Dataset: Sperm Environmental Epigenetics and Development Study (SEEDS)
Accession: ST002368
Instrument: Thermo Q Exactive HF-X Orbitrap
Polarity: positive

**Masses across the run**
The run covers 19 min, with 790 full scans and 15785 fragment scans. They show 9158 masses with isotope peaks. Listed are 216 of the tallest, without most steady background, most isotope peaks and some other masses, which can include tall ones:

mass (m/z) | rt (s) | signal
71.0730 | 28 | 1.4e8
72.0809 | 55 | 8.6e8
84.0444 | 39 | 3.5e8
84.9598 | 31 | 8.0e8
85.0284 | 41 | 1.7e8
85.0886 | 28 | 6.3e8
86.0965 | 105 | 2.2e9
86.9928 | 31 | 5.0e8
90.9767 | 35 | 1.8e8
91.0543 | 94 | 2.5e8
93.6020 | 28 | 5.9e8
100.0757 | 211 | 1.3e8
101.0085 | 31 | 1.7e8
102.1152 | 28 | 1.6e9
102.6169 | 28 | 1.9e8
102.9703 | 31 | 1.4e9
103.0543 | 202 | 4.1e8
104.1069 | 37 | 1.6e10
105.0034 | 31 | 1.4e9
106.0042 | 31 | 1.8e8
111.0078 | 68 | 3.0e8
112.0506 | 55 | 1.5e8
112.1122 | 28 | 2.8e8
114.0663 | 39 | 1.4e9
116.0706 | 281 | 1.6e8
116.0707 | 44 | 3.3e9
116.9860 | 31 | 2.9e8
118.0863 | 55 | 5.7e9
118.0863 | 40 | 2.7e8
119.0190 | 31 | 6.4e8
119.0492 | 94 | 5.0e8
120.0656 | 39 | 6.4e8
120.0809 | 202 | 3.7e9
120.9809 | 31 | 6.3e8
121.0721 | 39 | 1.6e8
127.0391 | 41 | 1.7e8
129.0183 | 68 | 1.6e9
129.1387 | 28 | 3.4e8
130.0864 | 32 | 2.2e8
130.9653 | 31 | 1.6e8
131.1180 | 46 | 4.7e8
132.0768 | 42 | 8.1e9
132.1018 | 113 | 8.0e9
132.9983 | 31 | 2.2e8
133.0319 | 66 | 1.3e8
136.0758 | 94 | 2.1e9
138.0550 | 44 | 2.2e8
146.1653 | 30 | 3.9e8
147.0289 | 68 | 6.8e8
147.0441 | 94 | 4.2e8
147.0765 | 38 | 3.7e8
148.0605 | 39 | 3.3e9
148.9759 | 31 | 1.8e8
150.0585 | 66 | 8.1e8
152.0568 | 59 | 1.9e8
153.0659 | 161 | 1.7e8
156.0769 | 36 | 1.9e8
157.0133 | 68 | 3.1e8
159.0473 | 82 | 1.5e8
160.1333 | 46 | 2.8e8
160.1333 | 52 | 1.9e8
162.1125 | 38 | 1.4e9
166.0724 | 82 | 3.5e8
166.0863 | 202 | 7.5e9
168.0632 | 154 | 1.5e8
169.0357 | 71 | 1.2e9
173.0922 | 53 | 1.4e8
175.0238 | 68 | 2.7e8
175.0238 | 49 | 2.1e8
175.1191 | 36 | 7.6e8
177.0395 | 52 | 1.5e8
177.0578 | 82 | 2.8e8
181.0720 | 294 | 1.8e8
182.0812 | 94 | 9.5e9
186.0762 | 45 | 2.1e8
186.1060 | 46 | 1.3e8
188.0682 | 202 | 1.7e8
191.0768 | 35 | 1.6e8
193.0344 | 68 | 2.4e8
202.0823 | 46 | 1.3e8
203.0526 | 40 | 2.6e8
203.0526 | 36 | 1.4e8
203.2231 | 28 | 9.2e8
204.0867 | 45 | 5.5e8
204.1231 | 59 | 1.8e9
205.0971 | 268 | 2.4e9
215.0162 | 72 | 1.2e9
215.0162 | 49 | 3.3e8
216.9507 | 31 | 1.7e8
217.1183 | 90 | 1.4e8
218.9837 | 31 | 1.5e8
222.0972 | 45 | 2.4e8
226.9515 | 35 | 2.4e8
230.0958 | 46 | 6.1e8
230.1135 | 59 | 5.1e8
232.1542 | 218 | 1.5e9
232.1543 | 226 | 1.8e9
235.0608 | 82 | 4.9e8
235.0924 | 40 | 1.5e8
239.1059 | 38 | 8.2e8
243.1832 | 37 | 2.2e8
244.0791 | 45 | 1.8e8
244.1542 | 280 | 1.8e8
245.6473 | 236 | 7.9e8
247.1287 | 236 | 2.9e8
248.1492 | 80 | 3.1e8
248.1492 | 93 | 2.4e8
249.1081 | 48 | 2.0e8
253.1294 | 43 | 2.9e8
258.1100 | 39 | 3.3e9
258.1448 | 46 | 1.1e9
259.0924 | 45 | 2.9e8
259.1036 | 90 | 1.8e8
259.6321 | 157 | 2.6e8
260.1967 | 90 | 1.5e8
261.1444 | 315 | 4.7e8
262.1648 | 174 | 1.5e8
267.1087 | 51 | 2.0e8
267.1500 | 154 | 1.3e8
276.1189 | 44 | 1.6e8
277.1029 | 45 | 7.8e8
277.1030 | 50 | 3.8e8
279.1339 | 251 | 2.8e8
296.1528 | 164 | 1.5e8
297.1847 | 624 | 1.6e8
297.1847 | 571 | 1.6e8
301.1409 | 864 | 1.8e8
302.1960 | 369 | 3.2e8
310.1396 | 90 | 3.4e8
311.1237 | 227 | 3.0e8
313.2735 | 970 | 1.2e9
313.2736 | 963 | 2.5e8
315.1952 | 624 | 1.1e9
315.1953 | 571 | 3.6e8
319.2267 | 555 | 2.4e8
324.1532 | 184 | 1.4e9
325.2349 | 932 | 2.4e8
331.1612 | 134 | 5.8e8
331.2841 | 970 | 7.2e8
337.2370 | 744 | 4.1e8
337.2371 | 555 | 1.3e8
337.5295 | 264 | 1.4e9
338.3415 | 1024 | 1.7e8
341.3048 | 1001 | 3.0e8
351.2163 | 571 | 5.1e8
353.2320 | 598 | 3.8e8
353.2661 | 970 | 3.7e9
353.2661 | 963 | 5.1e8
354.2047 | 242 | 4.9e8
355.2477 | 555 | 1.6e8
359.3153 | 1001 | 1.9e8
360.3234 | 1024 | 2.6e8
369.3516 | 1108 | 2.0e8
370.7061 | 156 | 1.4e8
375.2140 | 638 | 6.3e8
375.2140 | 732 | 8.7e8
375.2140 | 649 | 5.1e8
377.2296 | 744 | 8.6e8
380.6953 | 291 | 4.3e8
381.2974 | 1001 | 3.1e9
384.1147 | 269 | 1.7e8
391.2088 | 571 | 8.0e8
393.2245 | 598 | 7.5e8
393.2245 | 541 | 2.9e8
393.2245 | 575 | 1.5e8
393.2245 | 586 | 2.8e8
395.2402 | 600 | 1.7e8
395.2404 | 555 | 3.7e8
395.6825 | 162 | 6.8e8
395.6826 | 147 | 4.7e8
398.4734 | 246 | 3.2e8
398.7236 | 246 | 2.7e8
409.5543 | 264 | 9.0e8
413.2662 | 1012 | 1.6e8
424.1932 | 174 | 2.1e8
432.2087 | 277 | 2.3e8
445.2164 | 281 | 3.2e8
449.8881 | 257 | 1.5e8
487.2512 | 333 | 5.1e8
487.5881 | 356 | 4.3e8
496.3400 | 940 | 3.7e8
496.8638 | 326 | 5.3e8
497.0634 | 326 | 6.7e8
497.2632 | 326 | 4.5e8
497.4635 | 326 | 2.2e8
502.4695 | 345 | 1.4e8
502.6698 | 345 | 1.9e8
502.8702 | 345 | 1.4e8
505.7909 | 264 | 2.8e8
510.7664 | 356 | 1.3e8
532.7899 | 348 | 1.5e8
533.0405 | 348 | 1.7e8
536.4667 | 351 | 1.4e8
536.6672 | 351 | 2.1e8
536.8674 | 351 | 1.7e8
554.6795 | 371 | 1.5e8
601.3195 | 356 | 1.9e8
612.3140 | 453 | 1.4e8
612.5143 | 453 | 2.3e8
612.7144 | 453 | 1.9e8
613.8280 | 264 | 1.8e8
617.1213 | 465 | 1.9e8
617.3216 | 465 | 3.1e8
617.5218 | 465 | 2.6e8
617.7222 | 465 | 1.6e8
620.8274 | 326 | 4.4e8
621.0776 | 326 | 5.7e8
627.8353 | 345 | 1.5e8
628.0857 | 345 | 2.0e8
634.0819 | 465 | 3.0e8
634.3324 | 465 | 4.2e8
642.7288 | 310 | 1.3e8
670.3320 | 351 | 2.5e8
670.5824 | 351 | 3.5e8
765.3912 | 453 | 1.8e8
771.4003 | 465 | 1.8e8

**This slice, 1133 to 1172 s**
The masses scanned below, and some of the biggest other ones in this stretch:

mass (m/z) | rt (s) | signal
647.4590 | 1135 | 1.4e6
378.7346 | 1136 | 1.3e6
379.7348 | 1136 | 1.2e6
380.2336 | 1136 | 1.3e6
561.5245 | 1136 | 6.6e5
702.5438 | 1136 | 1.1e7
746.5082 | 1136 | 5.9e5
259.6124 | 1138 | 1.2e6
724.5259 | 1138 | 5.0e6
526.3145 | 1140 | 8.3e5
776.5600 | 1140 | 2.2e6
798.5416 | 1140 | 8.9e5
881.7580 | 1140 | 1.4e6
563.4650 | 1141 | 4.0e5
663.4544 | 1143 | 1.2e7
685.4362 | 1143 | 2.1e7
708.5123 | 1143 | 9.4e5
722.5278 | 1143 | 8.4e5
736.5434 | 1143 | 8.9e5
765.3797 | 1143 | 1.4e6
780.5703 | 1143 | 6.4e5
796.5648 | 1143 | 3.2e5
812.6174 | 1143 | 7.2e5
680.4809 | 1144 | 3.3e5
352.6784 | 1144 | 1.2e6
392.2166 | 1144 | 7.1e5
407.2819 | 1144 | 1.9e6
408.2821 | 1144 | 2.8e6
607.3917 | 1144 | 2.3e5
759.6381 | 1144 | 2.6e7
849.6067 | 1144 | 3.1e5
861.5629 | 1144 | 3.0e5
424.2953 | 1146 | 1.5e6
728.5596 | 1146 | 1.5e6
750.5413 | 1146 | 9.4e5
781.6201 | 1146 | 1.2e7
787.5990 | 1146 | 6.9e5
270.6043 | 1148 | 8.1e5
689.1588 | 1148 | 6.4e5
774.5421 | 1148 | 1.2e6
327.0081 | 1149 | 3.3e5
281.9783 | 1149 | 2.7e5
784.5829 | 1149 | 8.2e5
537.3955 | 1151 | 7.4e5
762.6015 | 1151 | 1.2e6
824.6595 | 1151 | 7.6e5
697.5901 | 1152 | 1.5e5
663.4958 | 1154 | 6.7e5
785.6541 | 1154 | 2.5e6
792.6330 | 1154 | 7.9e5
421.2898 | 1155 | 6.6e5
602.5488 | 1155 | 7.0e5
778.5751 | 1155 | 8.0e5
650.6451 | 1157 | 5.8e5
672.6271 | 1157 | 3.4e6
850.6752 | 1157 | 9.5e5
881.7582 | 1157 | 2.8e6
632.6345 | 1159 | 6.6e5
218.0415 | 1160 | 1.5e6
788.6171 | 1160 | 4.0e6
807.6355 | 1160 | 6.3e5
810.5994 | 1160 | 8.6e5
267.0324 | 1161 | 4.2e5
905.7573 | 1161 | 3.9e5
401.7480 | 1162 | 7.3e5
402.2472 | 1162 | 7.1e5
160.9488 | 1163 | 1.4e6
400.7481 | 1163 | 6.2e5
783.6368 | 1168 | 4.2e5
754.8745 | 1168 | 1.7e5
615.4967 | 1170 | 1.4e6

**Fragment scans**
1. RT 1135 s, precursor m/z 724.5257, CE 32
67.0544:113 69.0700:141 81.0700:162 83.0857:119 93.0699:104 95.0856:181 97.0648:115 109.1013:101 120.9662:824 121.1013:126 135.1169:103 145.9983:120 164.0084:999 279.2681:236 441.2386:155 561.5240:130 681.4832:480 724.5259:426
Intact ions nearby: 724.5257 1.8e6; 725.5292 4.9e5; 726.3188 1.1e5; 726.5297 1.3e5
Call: Likely formula C39H76NO7P ([M+Na]+, ion C39H76NNaO7P+). Estimated probability 0.93. Likely class: Glycerophospholipids.
Peak formulas, by exact mass:
  67.0544 C5H7+
  69.0700 C5H9+
  81.0700 C6H9+
  83.0857 C6H11+
  93.0699 C7H9+
  95.0856 C7H11+
  97.0648 C6H9O+
  109.1013 C8H13+
  121.1013 C9H13+
  135.1169 C10H15+
  145.9983 C2H6NNaO3P+
  164.0084 C2H8NNaO4P+
  279.2681 C19H35O+
  441.2386 C21H39NaO6P+
  681.4832 C37H71NaO7P+
  724.5259 precursor

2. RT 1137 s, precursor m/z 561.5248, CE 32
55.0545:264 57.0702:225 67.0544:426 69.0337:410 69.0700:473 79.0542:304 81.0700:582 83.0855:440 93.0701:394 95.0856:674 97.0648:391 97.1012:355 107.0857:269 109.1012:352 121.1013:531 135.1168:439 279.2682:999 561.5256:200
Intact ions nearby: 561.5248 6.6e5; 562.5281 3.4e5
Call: Elutes with scan 1, which has this ion among its fragments, so it may be a piece broken off in the ion source. Without that clue: Ion formula probably C37H69O3+. Estimated probability 0.70.
Peak formulas, by exact mass:
  55.0545 C4H7+
  57.0702 C4H9+
  67.0544 C5H7+
  69.0337 C4H5O+
  69.0700 C5H9+
  79.0542 C6H7+
  81.0700 C6H9+
  83.0855 C6H11+
  93.0701 C7H9+
  95.0856 C7H11+
  97.0648 C6H9O+
  97.1012 C7H13+
  107.0857 C8H11+
  109.1012 C8H13+
  121.1013 C9H13+
  135.1168 C10H15+
  279.2682 C19H35O+
  561.5256 precursor

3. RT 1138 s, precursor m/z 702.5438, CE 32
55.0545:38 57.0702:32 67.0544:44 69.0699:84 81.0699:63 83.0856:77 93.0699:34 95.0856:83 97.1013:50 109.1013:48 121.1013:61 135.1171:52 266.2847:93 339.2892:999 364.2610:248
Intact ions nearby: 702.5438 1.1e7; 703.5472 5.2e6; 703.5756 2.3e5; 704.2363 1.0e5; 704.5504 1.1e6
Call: Comes out with scan 1, and together they fit one molecule, C39H76NO7P, as [M+Na]+ there and [M+H]+ here. The ion is then C39H77NO7P+.
Peak formulas, by exact mass:
  67.0544 C5H7+
  69.0699 C5H9+
  81.0699 C6H9+
  83.0856 C6H11+
  95.0856 C7H11+
  97.1013 C7H13+
  109.1013 C8H13+
  121.1013 C9H13+
  135.1171 C10H15+
  266.2847 C18H36N+
  339.2892 C21H39O3+
  364.2610 C18H39NO4P+

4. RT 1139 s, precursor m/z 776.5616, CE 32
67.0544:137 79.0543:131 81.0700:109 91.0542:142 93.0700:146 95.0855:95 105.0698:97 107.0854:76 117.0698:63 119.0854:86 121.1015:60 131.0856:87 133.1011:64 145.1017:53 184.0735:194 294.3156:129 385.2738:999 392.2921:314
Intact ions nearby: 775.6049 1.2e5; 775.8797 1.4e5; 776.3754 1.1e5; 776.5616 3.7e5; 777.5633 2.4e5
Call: Composition C45H79NO7P+; not identified further. Estimated probability 1.00.
Peak formulas, by exact mass:
  67.0544 C5H7+
  79.0543 C6H7+
  81.0700 C6H9+
  91.0542 C7H7+
  93.0700 C7H9+
  95.0855 C7H11+
  105.0698 C8H9+
  107.0854 C8H11+
  117.0698 C9H9+
  119.0854 C9H11+
  121.1015 C9H13+
  131.0856 C10H11+
  133.1011 C10H13+
  145.1017 C11H13+
  184.0735 C5H15NO4P+
  294.3156 C20H40N+
  385.2738 C25H37O3+
  392.2921 C20H43NO4P+

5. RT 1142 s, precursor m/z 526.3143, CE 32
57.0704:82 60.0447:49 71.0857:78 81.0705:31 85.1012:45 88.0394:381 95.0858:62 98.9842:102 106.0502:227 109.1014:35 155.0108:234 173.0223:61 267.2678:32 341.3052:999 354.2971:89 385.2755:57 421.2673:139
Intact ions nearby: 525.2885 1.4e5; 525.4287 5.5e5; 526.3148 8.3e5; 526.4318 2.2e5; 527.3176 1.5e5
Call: Level 3: C24H48NO9P | [M+H]+ | LPS 18:0 or isomer.
Peak formulas, by exact mass:
  95.0858 C7H11+
  98.9842 H4O4P+
  106.0502 C3H8NO3+
  109.1014 C8H13+
  155.0108 C3H8O5P+
  267.2678 C18H35O+
  341.3052 C21H41O3+

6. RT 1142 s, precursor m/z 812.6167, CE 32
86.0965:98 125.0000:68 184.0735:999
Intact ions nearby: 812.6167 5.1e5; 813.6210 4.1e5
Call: [M+H]+ of PC 38:3, C46H86NO8P. Estimated probability 0.98.
Peak formulas, by exact mass:
  86.0965 C5H12N+
  125.0000 C2H6O4P+
  184.0735 C5H15NO4P+

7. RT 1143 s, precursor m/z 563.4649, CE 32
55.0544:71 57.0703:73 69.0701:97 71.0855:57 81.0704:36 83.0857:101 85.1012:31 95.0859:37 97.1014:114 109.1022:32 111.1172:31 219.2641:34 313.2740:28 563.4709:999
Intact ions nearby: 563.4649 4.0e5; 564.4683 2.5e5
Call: Small ions: 111.1172 C8H15+, 97.1014 C7H13+, 95.0859 C7H11+, 85.1012 C6H13+, 83.0857 C6H11+, 81.0704 C6H9+, 71.0855 C5H11+, 69.0701 C5H9+, 57.0703 C4H9+, 55.0544 C4H7+. Candidate ion formulas, none certain: C35H63O5+, score 0.48; C33H64NaO5+, score 0.18. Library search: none.

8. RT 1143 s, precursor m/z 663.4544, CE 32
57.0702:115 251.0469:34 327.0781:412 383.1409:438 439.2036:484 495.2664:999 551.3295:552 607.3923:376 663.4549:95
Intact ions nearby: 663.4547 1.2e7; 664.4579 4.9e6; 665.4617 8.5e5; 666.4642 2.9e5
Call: Composition C42H64O4P+; not identified further. Estimated probability 1.00. Likely class: Organic phosphoric acids and derivatives.
Peak formulas, by exact mass:
  57.0702 C4H9+
  327.0781 C18H16O4P+
  383.1409 C22H24O4P+
  439.2036 C26H32O4P+
  495.2664 C30H40O4P+
  551.3295 C34H48O4P+
  607.3923 C38H56O4P+
  663.4549 precursor

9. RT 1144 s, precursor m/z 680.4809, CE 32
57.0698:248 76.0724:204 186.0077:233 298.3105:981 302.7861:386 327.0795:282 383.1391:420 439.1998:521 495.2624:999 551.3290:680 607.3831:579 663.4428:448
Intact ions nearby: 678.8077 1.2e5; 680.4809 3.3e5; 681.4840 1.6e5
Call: Composition C42H67NO4P+; not identified further. This scan alone may not settle the call.

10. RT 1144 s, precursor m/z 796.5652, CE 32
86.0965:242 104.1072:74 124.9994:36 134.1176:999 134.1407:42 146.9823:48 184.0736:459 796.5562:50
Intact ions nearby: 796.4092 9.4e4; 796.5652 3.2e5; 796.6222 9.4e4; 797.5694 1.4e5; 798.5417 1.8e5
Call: Small ions: 134.1176 C6H16NO2+, 104.1072 C5H14NO+, 86.0965 C5H12N+. No formula scored well. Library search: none.

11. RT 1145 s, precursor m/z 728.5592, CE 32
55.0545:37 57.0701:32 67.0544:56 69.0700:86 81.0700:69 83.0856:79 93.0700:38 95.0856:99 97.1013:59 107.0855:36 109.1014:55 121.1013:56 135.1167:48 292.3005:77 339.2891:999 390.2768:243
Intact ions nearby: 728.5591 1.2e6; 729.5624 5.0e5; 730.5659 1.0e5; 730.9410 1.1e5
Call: Composition C41H79NO7P+; not identified further. Estimated probability 1.00.
Peak formulas, by exact mass:
  67.0544 C5H7+
  69.0700 C5H9+
  81.0700 C6H9+
  83.0856 C6H11+
  95.0856 C7H11+
  97.1013 C7H13+
  109.1014 C8H13+
  121.1013 C9H13+
  135.1167 C10H15+
  292.3005 C20H38N+
  339.2891 C21H39O3+
  390.2768 C20H41NO4P+

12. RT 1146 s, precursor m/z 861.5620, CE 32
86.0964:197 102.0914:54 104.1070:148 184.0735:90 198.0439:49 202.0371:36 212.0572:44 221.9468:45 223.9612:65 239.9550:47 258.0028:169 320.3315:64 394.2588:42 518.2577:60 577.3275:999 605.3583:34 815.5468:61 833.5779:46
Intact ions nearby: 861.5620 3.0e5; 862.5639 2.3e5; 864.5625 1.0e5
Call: Small ions: 104.1070 C5H14NO+, 102.0914 C5H12NO+, 86.0964 C5H12N+. No formula scored well. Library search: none.

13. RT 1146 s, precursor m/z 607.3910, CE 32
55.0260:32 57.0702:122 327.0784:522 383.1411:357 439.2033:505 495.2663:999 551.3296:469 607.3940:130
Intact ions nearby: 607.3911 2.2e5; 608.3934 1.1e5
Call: Comes out with scan 8, whose fragments include this mass, so it may be a piece formed before the scan. Without that clue: Likely formula C38H55O4P ([M+H]+, ion C38H56O4P+). Estimated probability 0.97. Likely class: Organic phosphoric acids and derivatives.
Possible structures for C38H55O4P [M+H]+ (probability):
  CC(C)(C)c1ccc(OP(=O)(Oc2ccc(C(C)(C)C)cc2C(C)(C)C)Oc2ccc(C(C)(C)C)cc2C(C)(C)C)cc1 (in silico) 0.15
  (2-tert-butylphenyl) bis(2,4-ditert-butylphenyl) phosphate, CC(C)(C)c1ccc(OP(=O)(Oc2ccccc2C(C)(C)C)Oc2ccc(C(C)(C)C)cc2C(C)(C)C)c(C(C)(C)C)c1 0.14
  none of these 0.71
Peak formulas, by exact mass:
  57.0702 C4H9+
  327.0784 C18H16O4P+
  383.1411 C22H24O4P+
  439.2033 C26H32O4P+
  495.2663 C30H40O4P+
  551.3296 C34H48O4P+
  607.3940 precursor

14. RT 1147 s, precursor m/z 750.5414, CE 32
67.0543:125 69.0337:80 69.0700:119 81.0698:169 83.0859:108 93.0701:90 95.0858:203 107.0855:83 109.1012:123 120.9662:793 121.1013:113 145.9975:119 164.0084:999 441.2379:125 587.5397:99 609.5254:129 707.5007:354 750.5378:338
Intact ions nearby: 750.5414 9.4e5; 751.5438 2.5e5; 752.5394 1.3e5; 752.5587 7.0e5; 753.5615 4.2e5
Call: Likely formula C41H78NO7P ([M+Na]+, ion C41H78NNaO7P+). Estimated probability 0.93. Likely class: Glycerophospholipids.
Peak formulas, by exact mass:
  67.0543 C5H7+
  69.0337 C4H5O+
  69.0700 C5H9+
  81.0698 C6H9+
  83.0859 C6H11+
  93.0701 C7H9+
  95.0858 C7H11+
  107.0855 C8H11+
  109.1012 C8H13+
  121.1013 C9H13+
  145.9975 C2H6NNaO3P+
  164.0084 C2H8NNaO4P+
  441.2379 C21H39NaO6P+
  707.5007 C39H73NaO7P+
  750.5378 precursor

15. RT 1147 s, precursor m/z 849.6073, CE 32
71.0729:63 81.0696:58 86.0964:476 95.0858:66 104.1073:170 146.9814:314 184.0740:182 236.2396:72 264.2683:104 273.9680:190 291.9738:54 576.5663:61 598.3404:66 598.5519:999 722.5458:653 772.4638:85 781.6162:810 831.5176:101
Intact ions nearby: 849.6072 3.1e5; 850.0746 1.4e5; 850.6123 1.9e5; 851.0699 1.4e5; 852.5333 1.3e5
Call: Small ions: 104.1073 C5H14NO+, 95.0858 C7H11+, 86.0964 C5H12N+, 81.0696 C6H9+. Possible markers: 104.1073 (choline). No formula scored well. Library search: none.

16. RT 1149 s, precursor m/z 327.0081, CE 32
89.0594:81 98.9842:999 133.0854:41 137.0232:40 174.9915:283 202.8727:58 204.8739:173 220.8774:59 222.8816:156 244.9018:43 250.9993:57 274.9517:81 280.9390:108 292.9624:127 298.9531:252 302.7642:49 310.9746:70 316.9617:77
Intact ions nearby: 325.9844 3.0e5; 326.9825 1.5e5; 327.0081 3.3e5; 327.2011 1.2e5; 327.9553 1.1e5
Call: Likely formula C9H18Cl3O4P ([M+H]+, ion C9H19Cl3O4P+). Estimated probability 0.85.
Peak formulas, by exact mass:
  174.9915 C3H9ClO4P+

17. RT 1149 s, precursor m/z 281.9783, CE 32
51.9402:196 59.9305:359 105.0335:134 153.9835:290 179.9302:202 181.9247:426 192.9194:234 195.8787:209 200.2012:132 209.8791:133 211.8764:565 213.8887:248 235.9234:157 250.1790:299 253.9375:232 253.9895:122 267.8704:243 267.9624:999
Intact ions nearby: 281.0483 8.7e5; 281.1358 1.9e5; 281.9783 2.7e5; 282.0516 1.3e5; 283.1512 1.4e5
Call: Likely inorganic or metal-containing ion. Estimated probability 0.80.

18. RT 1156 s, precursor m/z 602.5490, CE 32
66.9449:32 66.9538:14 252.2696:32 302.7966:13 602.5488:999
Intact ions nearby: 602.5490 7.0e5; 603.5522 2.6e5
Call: Likely inorganic or metal-containing ion. Estimated probability 0.65.

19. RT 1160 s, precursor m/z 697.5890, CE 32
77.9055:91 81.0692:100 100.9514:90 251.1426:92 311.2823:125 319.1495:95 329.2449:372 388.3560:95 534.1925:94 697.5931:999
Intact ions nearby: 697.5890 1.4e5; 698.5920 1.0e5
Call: Candidate ion formulas, none certain: C44H77N2O4+, score 0.13. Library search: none.

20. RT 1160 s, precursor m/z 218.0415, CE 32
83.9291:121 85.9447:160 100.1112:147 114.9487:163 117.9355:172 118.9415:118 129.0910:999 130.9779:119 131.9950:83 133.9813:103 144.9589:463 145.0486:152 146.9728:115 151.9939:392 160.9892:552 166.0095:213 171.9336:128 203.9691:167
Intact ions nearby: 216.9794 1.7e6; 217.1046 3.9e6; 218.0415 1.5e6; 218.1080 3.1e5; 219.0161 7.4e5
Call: Likely inorganic or metal-containing ion. Estimated probability 0.80.

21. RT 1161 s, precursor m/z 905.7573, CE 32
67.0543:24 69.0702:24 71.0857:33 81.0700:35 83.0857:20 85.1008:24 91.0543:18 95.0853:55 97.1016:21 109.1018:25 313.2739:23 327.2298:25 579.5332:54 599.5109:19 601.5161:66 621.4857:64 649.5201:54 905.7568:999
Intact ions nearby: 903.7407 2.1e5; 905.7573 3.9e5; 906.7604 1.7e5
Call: Ion formula probably C57H102NaO6+.
Peak formulas, by exact mass:
  67.0543 C5H7+
  69.0702 C5H9+
  71.0857 C5H11+
  81.0700 C6H9+
  83.0857 C6H11+
  85.1008 C6H13+
  91.0543 C7H7+
  95.0853 C7H11+
  97.1016 C7H13+
  109.1018 C8H13+
  313.2739 C19H37O3+
  327.2298 C20H32NaO2+
  601.5161 C37H70NaO4+
  621.4857 C39H66NaO4+
  905.7568 precursor

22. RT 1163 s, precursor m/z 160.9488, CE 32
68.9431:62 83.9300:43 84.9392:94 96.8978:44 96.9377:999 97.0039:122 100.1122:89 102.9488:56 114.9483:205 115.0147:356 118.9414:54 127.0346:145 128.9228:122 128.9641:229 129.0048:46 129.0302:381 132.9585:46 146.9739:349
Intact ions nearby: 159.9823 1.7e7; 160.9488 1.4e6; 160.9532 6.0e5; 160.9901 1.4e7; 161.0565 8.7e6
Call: Likely inorganic or metal-containing ion. Estimated probability 0.80. The spectrum may be mixed.

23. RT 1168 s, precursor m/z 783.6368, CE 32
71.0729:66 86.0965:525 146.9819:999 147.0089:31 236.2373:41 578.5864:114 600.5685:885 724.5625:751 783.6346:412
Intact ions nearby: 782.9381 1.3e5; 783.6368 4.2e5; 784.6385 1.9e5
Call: Probably SM 38:0;O2, C43H89N2O6P, as [M+Na]+. Another ion of the same compound would help confirm this. Estimated probability 0.77.
Peak formulas, by exact mass:
  86.0965 C5H12N+
  146.9819 C2H5NaO4P+
  236.2373 C16H30N+
  578.5864 C38H76NO2+
  600.5685 C38H75NNaO2+
  724.5625 C40H80NNaO6P+
  783.6346 precursor

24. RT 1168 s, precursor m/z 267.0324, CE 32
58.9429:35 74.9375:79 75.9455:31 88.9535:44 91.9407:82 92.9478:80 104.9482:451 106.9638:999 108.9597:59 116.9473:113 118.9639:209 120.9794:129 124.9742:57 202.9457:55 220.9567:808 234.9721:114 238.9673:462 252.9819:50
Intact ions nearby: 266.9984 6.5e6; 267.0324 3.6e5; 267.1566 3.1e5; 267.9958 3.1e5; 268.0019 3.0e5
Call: Likely inorganic or metal-containing ion. Estimated probability 0.80. The spectrum may be mixed.

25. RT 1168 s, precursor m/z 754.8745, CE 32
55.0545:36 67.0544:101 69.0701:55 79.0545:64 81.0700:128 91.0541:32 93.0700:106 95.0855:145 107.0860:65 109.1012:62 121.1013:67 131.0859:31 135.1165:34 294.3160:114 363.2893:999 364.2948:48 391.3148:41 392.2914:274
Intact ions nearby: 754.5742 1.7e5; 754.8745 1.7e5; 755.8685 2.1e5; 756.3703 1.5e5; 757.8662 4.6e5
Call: Small ions: 121.1013 C9H13+, 109.1012 C8H13+, 107.0860 C8H11+, 95.0855 C7H11+, 93.0700 C7H9+, 81.0700 C6H9+, 79.0545 C6H7+, 69.0701 C5H9+, 67.0544 C5H7+. No formula scored well. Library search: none.

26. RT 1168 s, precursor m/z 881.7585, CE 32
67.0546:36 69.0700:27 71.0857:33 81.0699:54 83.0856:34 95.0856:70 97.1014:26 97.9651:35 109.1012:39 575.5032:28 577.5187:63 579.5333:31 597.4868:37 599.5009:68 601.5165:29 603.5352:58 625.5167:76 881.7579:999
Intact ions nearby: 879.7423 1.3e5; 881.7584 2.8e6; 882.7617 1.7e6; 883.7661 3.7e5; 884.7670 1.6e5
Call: Likely formula C55H102O6 ([M+Na]+, ion C55H102NaO6+). Estimated probability 0.91. Likely class: Glycerolipids.
Peak formulas, by exact mass:
  67.0546 C5H7+
  69.0700 C5H9+
  71.0857 C5H11+
  81.0699 C6H9+
  83.0856 C6H11+
  95.0856 C7H11+
  97.1014 C7H13+
  109.1012 C8H13+
  597.4868 C37H66NaO4+
  599.5009 C37H68NaO4+
  601.5165 C37H70NaO4+
  603.5352 C39H71O4+
  625.5167 C39H70NaO4+
  881.7579 precursor

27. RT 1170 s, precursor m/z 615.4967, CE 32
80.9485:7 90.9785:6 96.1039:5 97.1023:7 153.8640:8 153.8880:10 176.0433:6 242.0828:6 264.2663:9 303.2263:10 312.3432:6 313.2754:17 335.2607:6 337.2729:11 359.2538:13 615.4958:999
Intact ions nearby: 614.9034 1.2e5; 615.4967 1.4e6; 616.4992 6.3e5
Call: Ion formula probably C37H68NaO5+.

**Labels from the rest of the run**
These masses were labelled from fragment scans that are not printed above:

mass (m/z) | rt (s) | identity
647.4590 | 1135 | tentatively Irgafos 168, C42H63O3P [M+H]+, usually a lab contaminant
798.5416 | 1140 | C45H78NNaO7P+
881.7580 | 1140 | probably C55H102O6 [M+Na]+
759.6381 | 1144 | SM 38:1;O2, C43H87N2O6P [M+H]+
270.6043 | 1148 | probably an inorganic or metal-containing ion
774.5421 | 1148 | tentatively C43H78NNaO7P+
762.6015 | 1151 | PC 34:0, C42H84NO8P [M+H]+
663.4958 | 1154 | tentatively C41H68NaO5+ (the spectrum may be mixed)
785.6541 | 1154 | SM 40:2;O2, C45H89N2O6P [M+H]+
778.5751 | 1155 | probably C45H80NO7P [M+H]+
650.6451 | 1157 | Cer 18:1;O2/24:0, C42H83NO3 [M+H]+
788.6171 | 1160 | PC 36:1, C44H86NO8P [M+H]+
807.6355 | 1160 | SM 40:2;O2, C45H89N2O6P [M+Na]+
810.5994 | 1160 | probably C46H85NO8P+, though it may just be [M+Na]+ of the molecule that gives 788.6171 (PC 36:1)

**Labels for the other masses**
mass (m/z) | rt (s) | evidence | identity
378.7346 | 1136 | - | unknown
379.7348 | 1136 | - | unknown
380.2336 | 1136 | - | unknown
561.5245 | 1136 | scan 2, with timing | C37H69O3+, probably an in-source fragment of the molecule that gives 724.5259 (C39H76NO7P)
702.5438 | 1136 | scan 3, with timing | probably [M+H]+ of the molecule that gives 724.5259 (C39H76NO7P)
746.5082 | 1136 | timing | probably [M+2Na-H]+ of the molecule that gives 724.5259 (C39H76NO7P)
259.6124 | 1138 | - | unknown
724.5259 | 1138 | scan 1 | probably C39H76NO7P [M+Na]+
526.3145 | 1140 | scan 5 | tentatively LPS 18:0 or an isomer, C24H48NO9P [M+H]+
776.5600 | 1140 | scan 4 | C45H79NO7P+
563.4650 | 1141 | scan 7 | unknown
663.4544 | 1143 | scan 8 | C42H64O4P+
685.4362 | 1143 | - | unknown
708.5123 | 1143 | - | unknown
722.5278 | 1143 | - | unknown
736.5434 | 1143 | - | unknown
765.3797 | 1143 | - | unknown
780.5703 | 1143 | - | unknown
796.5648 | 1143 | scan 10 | unknown
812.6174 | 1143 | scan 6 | PC 38:3, C46H86NO8P [M+H]+
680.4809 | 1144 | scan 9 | probably C42H67NO4P+
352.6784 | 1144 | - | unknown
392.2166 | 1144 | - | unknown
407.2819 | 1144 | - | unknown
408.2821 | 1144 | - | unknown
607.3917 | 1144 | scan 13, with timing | C38H56O4P+, probably an in-source fragment of the molecule that gives 663.4544 (C42H64O4P+)
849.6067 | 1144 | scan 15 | unknown
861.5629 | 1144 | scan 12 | unknown
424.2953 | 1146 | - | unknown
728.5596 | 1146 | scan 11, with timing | probably [M+H]+ of the molecule that gives 750.5413 (C41H78NO7P)
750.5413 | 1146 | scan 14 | probably C41H78NO7P [M+Na]+
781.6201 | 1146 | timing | probably [M+Na]+ of the molecule that gives 759.6381 (SM 38:1;O2)
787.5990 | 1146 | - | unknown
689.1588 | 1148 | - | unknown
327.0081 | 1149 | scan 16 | probably C9H18Cl3O4P [M+H]+
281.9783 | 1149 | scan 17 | probably an inorganic or metal-containing ion
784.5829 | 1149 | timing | probably [M+Na]+ of the molecule that gives 762.6015 (PC 34:0)
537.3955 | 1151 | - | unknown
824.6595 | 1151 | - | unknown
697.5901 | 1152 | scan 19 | unknown
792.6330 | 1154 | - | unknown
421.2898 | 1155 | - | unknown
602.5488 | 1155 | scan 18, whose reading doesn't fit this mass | unknown
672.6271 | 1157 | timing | probably [M+Na]+ of the molecule that gives 650.6451 (Cer 18:1;O2/24:0)
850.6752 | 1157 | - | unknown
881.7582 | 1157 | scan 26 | probably C55H102O6 [M+Na]+
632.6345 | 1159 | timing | probably [M+H-H2O]+ of the molecule that gives 650.6451 (Cer 18:1;O2/24:0)
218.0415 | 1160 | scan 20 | probably an inorganic or metal-containing ion
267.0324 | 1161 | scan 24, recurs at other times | probably an inorganic or metal-containing ion (perhaps background, or a peak's tail)
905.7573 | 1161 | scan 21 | tentatively C57H102NaO6+
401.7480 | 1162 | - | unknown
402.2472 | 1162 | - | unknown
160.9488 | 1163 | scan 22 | probably an inorganic or metal-containing ion
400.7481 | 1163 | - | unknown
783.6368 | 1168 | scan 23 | likely SM 38:0;O2, C43H89N2O6P [M+Na]+
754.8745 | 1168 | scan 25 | unknown
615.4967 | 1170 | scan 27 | tentatively C37H68NaO5+

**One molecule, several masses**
- At 1138 s, 4 masses probably come from one molecule, C39H76NO7P: 724.5259 [M+Na]+, 702.5438 [M+H]+, 746.5082 [M+2Na-H]+ and 561.5245 fragment.
- At 1144 s, 2 masses probably come from one molecule, SM 38:1;O2 (C43H87N2O6P): 759.6381 [M+H]+ and 781.6201 [M+Na]+.
- At 1146 s, 2 masses probably come from one molecule, C41H78NO7P: 750.5413 [M+Na]+ and 728.5596 [M+H]+.
- At 1151 s, 2 masses probably come from one molecule, PC 34:0 (C42H84NO8P): 762.6015 [M+H]+ and 784.5829 [M+Na]+.
- At 1157 s, 3 masses probably come from one molecule, Cer 18:1;O2/24:0 (C42H83NO3): 650.6451 [M+H]+, 672.6271 [M+Na]+ and 632.6345 [M+H-H2O]+.